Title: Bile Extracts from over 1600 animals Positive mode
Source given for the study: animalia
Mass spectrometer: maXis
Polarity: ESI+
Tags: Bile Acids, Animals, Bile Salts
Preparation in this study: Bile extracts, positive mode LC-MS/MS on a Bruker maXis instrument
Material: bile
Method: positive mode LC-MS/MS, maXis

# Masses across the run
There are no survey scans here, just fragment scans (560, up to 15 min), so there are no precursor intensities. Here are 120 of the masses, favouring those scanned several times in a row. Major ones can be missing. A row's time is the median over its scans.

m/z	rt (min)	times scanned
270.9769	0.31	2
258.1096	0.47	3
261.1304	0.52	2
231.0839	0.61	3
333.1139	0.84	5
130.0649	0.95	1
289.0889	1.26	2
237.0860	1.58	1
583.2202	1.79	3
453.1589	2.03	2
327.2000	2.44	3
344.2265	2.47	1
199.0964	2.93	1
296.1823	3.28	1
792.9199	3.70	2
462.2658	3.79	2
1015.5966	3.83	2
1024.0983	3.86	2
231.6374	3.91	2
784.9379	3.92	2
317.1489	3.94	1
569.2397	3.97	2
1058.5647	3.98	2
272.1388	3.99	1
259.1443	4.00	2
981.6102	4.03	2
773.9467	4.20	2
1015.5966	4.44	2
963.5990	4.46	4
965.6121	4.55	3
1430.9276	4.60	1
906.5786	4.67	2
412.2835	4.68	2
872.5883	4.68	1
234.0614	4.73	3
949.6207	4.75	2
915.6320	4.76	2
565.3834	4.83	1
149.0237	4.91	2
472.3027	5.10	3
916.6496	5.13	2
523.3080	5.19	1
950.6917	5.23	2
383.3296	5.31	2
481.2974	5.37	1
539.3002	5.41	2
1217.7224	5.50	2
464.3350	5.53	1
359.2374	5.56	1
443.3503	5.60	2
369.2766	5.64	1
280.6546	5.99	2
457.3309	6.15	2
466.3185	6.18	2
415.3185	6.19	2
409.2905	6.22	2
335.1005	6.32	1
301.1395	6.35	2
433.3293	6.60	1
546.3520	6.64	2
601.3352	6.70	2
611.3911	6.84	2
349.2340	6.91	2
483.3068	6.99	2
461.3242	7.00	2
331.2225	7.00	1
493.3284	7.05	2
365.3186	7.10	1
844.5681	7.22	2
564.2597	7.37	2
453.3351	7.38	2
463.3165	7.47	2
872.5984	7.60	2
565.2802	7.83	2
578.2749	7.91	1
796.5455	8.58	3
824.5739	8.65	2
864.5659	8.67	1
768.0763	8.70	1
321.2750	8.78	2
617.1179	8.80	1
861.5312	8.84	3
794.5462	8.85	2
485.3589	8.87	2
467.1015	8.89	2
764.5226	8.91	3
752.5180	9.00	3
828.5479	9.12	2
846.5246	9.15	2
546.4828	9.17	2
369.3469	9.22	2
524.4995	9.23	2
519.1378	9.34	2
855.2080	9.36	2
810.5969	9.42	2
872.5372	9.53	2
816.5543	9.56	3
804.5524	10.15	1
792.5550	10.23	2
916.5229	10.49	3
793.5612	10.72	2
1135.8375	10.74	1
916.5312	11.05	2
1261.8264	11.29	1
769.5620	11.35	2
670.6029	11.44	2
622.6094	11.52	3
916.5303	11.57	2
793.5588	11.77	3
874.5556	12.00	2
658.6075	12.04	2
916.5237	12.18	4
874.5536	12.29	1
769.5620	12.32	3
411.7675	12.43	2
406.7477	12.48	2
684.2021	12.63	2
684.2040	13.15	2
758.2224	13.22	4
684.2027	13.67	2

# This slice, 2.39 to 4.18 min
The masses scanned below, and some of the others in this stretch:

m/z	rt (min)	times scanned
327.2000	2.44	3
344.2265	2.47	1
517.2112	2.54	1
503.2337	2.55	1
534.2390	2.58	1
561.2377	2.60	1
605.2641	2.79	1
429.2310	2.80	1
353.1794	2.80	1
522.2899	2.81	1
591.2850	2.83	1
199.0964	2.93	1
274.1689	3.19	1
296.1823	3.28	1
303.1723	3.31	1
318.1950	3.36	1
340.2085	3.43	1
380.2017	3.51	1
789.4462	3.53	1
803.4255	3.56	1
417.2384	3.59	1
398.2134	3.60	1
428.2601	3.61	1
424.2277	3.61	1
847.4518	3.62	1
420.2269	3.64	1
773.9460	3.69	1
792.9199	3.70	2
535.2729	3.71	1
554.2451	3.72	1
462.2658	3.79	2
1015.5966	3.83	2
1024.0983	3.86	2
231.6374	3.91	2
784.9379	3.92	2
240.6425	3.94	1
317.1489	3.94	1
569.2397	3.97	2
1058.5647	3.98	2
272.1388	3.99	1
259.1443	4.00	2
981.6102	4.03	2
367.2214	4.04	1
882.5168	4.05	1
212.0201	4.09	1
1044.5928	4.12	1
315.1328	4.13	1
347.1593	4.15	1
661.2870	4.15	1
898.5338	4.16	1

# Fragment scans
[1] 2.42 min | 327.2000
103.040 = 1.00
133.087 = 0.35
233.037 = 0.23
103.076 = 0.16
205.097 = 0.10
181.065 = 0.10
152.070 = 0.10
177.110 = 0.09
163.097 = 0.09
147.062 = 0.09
Tentatively heptaethylene glycol, OCCOCCOCCOCCOCCOCCOCCO (C14H30O8, [M+H]+). Confidence 0.58.
Peak formulas, by exact mass: 177.110 C8H17O4+ | 163.097 C7H15O4+ | 103.076 C5H11O2+ | 103.040 C4H7O3+
Structure candidates for C14H30O8 [M+H]+, most likely first: heptaethylene glycol, OCCOCCOCCOCCOCCOCCOCCO: 0.58 | CCOC(O)COCCOCCOCCOCCOCCO: 0.04 | none of these: 0.38

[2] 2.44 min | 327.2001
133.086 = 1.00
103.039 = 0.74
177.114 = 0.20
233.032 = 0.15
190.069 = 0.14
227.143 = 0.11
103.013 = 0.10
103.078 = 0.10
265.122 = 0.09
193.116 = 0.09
Tentatively heptaethylene glycol, OCCOCCOCCOCCOCCOCCOCCO (C14H30O8, [M+H]+). Confidence 0.58. Likely class: Organooxygen compounds.
Peak formulas, by exact mass: 133.086 C6H13O3+ | 103.039 C4H7O3+
Structure candidates for C14H30O8 [M+H]+, most likely first: heptaethylene glycol, OCCOCCOCCOCCOCCOCCOCCO: 0.58 | none of these: 0.42

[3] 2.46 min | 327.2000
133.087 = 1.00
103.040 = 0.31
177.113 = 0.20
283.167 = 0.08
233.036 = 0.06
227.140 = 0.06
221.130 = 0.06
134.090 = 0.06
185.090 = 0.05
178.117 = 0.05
Tentatively heptaethylene glycol, OCCOCCOCCOCCOCCOCCOCCO (C14H30O8, [M+H]+). Confidence 0.58. Likely class: Organooxygen compounds.
Peak formulas, by exact mass: 177.113 C8H17O4+ | 133.087 C6H13O3+ | 103.040 C4H7O3+
Structure candidates for C14H30O8 [M+H]+, most likely first: heptaethylene glycol, OCCOCCOCCOCCOCCOCCOCCO: 0.58 | none of these: 0.42

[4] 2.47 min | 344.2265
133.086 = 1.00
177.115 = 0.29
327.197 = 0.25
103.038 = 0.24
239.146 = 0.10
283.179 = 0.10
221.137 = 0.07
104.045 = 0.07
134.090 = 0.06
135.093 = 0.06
Comes out with scan 1, and the two masses fit one molecule, C14H30O8, as [M+H]+ there and [M+NH4]+ here. That would make the ion C14H34NO8+.
Peak formulas, by exact mass: 133.086 C6H13O3+ | 103.038 C4H7O3+

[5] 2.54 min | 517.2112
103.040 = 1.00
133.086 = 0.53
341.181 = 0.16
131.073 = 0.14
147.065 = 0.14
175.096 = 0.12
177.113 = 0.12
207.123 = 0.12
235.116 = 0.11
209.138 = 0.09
Tentative composition C20H37O15+. This ion alone may not settle the call. Confidence 0.61.
Peak formulas, by exact mass: 341.181 C14H29O9+ | 235.116 C10H19O6+ | 209.138 C9H21O5+ | 207.123 C9H19O5+ | 175.096 C8H15O4+ | 147.065 C6H11O4+ | 133.086 C6H13O3+ | 103.040 C4H7O3+

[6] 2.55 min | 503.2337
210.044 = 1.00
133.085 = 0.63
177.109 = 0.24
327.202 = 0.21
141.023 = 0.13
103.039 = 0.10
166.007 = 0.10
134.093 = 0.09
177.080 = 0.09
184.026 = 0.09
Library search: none. No confident formula. Neutral losses: C6H8O6 to 327.202. Fragments with one fitting formula: 103.039 C4H7O3+.

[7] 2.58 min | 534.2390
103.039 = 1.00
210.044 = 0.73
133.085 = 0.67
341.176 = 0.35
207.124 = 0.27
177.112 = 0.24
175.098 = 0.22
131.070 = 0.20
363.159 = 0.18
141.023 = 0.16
Ion C20H40NO15+, likely [M+NH4]+ of C20H36O15; structure open. Confidence 0.89. Likely class: Organooxygen compounds. A better scan would help confirm this.
Peak formulas, by exact mass: 207.124 C9H19O5+ | 177.112 C8H17O4+ | 175.098 C8H15O4+ | 133.085 C6H13O3+ | 131.070 C6H11O3+ | 103.039 C4H7O3+
Structure candidates for C20H36O15 [M+NH4]+, most likely first: O=C(COCCOCCOCCOCCOCCOCCO)OC1OC(C(=O)O)C(O)C(O)C1O (in silico): 0.12 | none of these: 0.88

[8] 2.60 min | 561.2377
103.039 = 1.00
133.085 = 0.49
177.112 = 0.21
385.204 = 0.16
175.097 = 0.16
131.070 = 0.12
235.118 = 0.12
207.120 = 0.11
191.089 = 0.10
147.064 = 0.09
Tentative composition C22H41O16+. Confidence 0.56.
Peak formulas, by exact mass: 385.204 C16H33O10+ | 235.118 C10H19O6+ | 177.112 C8H17O4+ | 175.097 C8H15O4+ | 147.064 C6H11O4+ | 133.085 C6H13O3+ | 131.070 C6H11O3+ | 103.039 C4H7O3+

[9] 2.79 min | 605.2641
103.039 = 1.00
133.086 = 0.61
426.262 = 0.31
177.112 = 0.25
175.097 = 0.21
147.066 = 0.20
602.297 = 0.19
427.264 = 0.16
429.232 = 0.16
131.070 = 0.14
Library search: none. No confident formula. Neutral losses: C6H8O6 to 429.232. Fragments with one fitting formula: 103.039 C4H7O3+.

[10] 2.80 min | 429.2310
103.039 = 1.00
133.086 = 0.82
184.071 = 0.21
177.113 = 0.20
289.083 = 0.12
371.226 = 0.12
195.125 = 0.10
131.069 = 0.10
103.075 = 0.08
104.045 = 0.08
The ion is C18H37O11+. Confidence 0.94.
Peak formulas, by exact mass: 371.226 C16H35O9+ loss of C2H2O2 | 177.113 C8H17O4+ | 133.086 C6H13O3+ | 131.069 C6H11O3+ | 103.075 C5H11O2+ | 103.039 C4H7O3+

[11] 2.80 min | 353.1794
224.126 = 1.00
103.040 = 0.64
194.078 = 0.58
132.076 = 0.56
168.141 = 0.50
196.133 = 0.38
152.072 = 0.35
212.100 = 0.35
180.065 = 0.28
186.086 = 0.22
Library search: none. No confident formula. Fragments with one fitting formula: 152.072 C8H10NO2+.

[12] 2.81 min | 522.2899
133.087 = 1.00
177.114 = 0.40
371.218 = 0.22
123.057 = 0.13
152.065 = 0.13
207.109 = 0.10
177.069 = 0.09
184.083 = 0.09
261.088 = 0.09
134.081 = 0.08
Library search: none. No confident formula. Fragments with one fitting formula: 134.081 C5H12NO3+.

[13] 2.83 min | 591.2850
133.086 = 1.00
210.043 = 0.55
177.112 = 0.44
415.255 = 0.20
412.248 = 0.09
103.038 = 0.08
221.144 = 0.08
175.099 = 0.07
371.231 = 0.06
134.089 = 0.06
Tentative composition C24H47O16+. Confidence 0.74. Likely class: Organooxygen compounds.
Peak formulas, by exact mass: 415.255 C18H39O10+ | 177.112 C8H17O4+ | 133.086 C6H13O3+ | 103.038 C4H7O3+

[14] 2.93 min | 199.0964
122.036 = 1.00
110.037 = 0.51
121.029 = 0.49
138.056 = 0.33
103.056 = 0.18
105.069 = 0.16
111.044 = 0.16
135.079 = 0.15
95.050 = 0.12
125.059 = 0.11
Tentatively Guaifenesin, COc1ccccc1OCC(O)CO (C10H14O4, [M+H]+). Confidence 0.58. Likely class: Phenol ethers.
Peak formulas, by exact mass: 135.079 C9H11O+ loss of CH2O2 + H2O | 125.059 C7H9O2+ loss of C3H6O2 | 121.029 C7H5O2+ | 111.044 C6H7O2+ loss of C4H8O2 | 105.069 C8H9+ loss of C2H6O4 | 95.050 C6H7O+
Structure candidates for C10H14O4 [M+H]+, most likely first: Guaifenesin, COc1ccccc1OCC(O)CO: 0.58 | none of these: 0.42

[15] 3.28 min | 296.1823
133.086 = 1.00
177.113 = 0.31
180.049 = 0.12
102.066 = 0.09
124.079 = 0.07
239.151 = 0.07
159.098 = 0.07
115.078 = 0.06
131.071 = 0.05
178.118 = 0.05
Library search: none. Formula candidates: C16H26NO4+ 0.23.

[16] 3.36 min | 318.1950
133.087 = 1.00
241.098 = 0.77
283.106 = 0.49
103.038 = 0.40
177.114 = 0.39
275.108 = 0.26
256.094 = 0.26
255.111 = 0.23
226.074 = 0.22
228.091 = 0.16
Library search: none. No confident formula. Fragments with one fitting formula: 103.038 C4H7O3+.

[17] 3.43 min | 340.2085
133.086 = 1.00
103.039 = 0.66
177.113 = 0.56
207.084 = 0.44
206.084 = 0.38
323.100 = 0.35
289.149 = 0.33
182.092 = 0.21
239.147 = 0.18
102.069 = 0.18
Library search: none. Formula candidates: C18H30NO5+ 0.12. Fragments with one fitting formula: 103.039 C4H7O3+.

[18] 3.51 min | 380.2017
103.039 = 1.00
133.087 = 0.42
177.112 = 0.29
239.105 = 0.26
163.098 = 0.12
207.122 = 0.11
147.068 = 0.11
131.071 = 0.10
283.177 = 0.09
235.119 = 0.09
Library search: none. Formula candidates: C15H30N3O8+ 0.10. Fragments with one fitting formula: 103.039 C4H7O3+.

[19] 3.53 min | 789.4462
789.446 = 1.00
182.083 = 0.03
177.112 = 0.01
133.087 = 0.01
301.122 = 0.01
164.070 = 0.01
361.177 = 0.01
Tentative composition C34H70NaO18+. This ion alone may not settle the call.

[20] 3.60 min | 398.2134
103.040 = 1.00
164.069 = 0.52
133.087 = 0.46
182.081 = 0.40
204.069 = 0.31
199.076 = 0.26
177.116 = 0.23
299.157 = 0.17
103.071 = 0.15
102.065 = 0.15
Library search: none. No confident formula. Fragments with one fitting formula: 102.065 C3H8N3O+.

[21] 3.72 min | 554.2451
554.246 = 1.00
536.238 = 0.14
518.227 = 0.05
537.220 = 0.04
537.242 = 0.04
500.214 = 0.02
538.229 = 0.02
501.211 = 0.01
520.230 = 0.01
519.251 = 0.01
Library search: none. Formula candidates: C38H33FNO2+ 0.14. Neutral losses: NH3 to 537.220, H2O to 536.238, 2 H2O to 518.227, 3 H2O to 500.214.

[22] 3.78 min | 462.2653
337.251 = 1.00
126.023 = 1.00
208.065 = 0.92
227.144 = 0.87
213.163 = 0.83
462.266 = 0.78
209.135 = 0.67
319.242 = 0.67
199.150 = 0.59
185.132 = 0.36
Tentative composition C26H40NO4S+. Confidence 0.64.
Peak formulas, by exact mass: 462.266 C26H40NO4S+ (precursor) | 337.251 C24H33O+ | 227.144 C16H19O+ | 213.163 C16H21+ | 209.135 C13H21S+ | 208.065 C7H14NO4S+ | 199.150 C12H23S+ | 185.132 C14H17+ | 126.023 C2H8NO3S+

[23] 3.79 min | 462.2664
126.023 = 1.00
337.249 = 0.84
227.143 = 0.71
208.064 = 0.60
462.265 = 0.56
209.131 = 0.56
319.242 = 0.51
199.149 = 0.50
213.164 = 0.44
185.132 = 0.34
Tentative composition C26H40NO4S+. Confidence 0.64.
Peak formulas, by exact mass: 462.265 C26H40NO4S+ (precursor) | 227.143 C16H19O+ | 213.164 C16H21+ | 209.131 C16H17+ | 208.064 C7H14NO4S+ | 199.149 C15H19+ | 185.132 C14H17+ | 126.023 C2H8NO3S+

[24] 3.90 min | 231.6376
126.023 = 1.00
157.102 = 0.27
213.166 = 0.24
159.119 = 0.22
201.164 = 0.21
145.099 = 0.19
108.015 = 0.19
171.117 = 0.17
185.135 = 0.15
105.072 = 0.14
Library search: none. No confident formula.

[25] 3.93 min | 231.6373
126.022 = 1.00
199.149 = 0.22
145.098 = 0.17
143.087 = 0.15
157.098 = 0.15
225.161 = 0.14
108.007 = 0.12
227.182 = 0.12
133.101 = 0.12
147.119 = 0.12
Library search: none. No confident formula.

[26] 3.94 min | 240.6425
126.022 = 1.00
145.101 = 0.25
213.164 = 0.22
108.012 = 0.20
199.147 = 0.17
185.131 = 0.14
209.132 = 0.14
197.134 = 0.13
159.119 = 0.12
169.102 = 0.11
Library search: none. No confident formula.

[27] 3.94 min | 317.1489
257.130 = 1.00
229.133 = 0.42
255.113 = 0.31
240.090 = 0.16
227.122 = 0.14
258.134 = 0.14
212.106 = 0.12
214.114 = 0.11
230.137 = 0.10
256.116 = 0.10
Ion C17H21N2O4+, likely [M+H]+ of C17H20N2O4; structure open. A better scan would help confirm this. Confidence 0.81.
Peak formulas, by exact mass: 257.130 C15H17N2O2+ loss of C2H4O2 | 255.113 C15H15N2O2+ loss of C2H6O2 | 229.133 C14H17N2O+ loss of C3H4O3 | 212.106 C14H14NO+

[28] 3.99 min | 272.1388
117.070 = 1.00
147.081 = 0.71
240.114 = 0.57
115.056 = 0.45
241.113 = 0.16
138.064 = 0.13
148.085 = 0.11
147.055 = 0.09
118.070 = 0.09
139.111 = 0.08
Ion C15H18N3O2+, likely [M+H]+ of C15H17N3O2; structure open. Confidence 0.70.
Peak formulas, by exact mass: 240.114 C14H14N3O+ loss of CH4O | 147.081 C10H11O+ | 147.055 C8H7N2O+ | 139.111 C9H15O+ | 117.070 C9H9+

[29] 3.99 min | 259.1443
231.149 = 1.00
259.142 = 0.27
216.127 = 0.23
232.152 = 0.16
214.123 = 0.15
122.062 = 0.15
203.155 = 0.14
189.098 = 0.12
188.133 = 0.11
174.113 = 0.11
Tentative composition C15H19N2O2+. Confidence 0.55.
Peak formulas, by exact mass: 259.142 C15H19N2O2+ (precursor) | 231.149 C14H19N2O+ loss of CO | 214.123 C14H16NO+ loss of CH3NO | 203.155 C13H19N2+ loss of C2O2

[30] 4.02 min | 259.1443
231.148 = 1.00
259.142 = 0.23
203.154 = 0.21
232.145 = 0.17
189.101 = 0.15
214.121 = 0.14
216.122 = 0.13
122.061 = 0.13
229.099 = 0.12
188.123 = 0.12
Tentative composition C18H20Na+. This ion alone may not settle the call. Much of the strong signal is not assigned to this ion.

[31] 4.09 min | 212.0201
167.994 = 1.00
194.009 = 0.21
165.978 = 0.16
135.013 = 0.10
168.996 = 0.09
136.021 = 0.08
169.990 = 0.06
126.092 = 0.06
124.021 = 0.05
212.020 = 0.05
[M+H]+ of C9H9NOS2, probably 2-(1,3-benzothiazol-2-ylsulfanyl)ethanol, OCCSc1nc2ccccc2s1. Confidence 0.73. Likely class: Benzothiazoles.
Peak formulas, by exact mass: 212.020 C9H10NOS2+ (precursor) | 194.009 C9H8NS2+ loss of H2O | 167.994 C7H6NS2+ loss of C2H4O | 165.978 C7H4NS2+ loss of C2H6O | 136.021 C7H6NS+ loss of C2H4OS | 124.021 C6H6NS+ loss of C3H4OS
Structure candidates for C9H9NOS2 [M+H]+, most likely first: 2-(1,3-benzothiazol-2-ylsulfanyl)ethanol, OCCSc1nc2ccccc2s1: 0.73 | 1-(1,3-benzothiazol-2-ylsulfanyl)ethanol, CC(O)Sc1nc2ccccc2s1: 0.03 | 2-(2,1-benzothiazol-3-ylsulfanyl)ethanol, OCCSc1snc2ccccc12: 0.03 | none of these: 0.21

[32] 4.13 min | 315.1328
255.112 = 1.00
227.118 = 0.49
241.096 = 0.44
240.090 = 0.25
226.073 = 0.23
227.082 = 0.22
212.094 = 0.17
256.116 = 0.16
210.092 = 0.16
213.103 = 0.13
Tentatively DMCM, CCc1c(C(=O)OC)ncc2[nH]c3cc(OC)c(OC)cc3c12 or a related isomer (C17H18N2O4, [M+H]+). Confidence 0.51.
Peak formulas, by exact mass: 255.112 C15H15N2O2+ loss of C2H4O2 | 241.096 C14H13N2O2+ loss of C3H6O2 | 227.118 C14H15N2O+ loss of C3H4O3 | 227.082 C13H11N2O2+ loss of C4H8O2 | 213.103 C13H13N2O+ | 210.092 C14H12NO+
Structure candidates for C17H18N2O4 [M+H]+, most likely first: DMCM, CCc1c(C(=O)OC)ncc2[nH]c3cc(OC)c(OC)cc3c12: 0.32 | CC(=O)OC1CCn2c3c(c(C)c21)C(=O)C(N1CC1)=C(C)C3=O: 0.06 | C=CC1=C(C)C(=Cc2[nH]c(C=O)c(CCC(=O)O)c2C)NC1=O: 0.04 | CC(=O)OC1CCc2c3c(n(C)c21)C(=O)C(N1CC1)=C(C)C3=O: 0.03 | none of these: 0.55

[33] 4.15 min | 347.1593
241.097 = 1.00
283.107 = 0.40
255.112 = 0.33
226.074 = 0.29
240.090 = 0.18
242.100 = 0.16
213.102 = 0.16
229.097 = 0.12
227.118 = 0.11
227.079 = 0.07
Ion C18H23N2O5+, likely [M+H]+ of C18H22N2O5; structure open. Confidence 0.95.
Peak formulas, by exact mass: 283.107 C16H15N2O3+ | 255.112 C15H15N2O2+ loss of C3H8O3 | 241.097 C14H13N2O2+ | 229.097 C13H13N2O2+ | 227.118 C14H15N2O+ | 213.102 C13H13N2O+

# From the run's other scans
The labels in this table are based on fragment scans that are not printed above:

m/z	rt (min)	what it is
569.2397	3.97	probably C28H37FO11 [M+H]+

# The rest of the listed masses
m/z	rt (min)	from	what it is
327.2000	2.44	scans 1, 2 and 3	tentatively heptaethylene glycol, C14H30O8 [M+H]+, usually a lab contaminant
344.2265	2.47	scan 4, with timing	probably [M+NH4]+ of the molecule that gives 327.2000 (tentatively heptaethylene glycol), usually a lab contaminant
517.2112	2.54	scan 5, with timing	probably [M+H]+ of the molecule that gives 534.2390 (C20H36O15)
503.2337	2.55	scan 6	unlabelled
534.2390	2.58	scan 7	probably C20H36O15 [M+NH4]+
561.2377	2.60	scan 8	tentatively C22H41O16+
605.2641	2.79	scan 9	unlabelled
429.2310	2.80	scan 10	C18H37O11+
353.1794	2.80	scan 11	unlabelled
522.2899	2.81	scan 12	unlabelled
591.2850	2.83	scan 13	tentatively C24H47O16+
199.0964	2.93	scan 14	tentatively Guaifenesin, C10H14O4 [M+H]+
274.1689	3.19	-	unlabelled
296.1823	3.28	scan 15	unlabelled
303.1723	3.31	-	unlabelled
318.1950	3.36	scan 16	unlabelled
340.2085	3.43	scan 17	unlabelled
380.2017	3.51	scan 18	unlabelled
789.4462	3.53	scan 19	tentatively C34H70NaO18+
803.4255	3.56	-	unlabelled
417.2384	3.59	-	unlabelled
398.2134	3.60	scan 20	unlabelled
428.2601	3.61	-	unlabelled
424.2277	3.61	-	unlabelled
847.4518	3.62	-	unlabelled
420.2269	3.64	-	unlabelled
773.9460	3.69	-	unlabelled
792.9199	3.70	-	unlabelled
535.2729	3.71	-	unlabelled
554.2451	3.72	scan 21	unlabelled
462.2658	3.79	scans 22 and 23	tentatively C26H40NO4S+
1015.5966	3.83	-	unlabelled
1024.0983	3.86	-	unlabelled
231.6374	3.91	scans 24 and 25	unlabelled
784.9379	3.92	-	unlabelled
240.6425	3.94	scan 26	unlabelled
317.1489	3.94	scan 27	probably C17H20N2O4 [M+H]+
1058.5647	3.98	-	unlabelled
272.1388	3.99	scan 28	probably C15H17N3O2 [M+H]+
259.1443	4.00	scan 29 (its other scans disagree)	tentatively C15H19N2O2+
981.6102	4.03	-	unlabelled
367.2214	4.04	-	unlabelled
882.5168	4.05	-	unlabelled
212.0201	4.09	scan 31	likely 2-(1,3-benzothiazol-2-ylsulfanyl)ethanol, C9H9NOS2 [M+H]+, usually a lab contaminant
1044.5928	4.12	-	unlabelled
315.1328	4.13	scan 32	tentatively DMCM or an isomer, C17H18N2O4 [M+H]+
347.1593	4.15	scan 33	probably C18H22N2O5 [M+H]+
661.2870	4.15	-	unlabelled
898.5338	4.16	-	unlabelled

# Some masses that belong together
- At 2.44 min, 2 masses probably come from one molecule, tentatively heptaethylene glycol (C14H30O8), usually a lab contaminant: 327.2000 [M+H]+ and 344.2265 [M+NH4]+.
- At 2.58 min, 2 masses probably come from one molecule, C20H36O15: 534.2390 [M+NH4]+ and 517.2112 [M+H]+.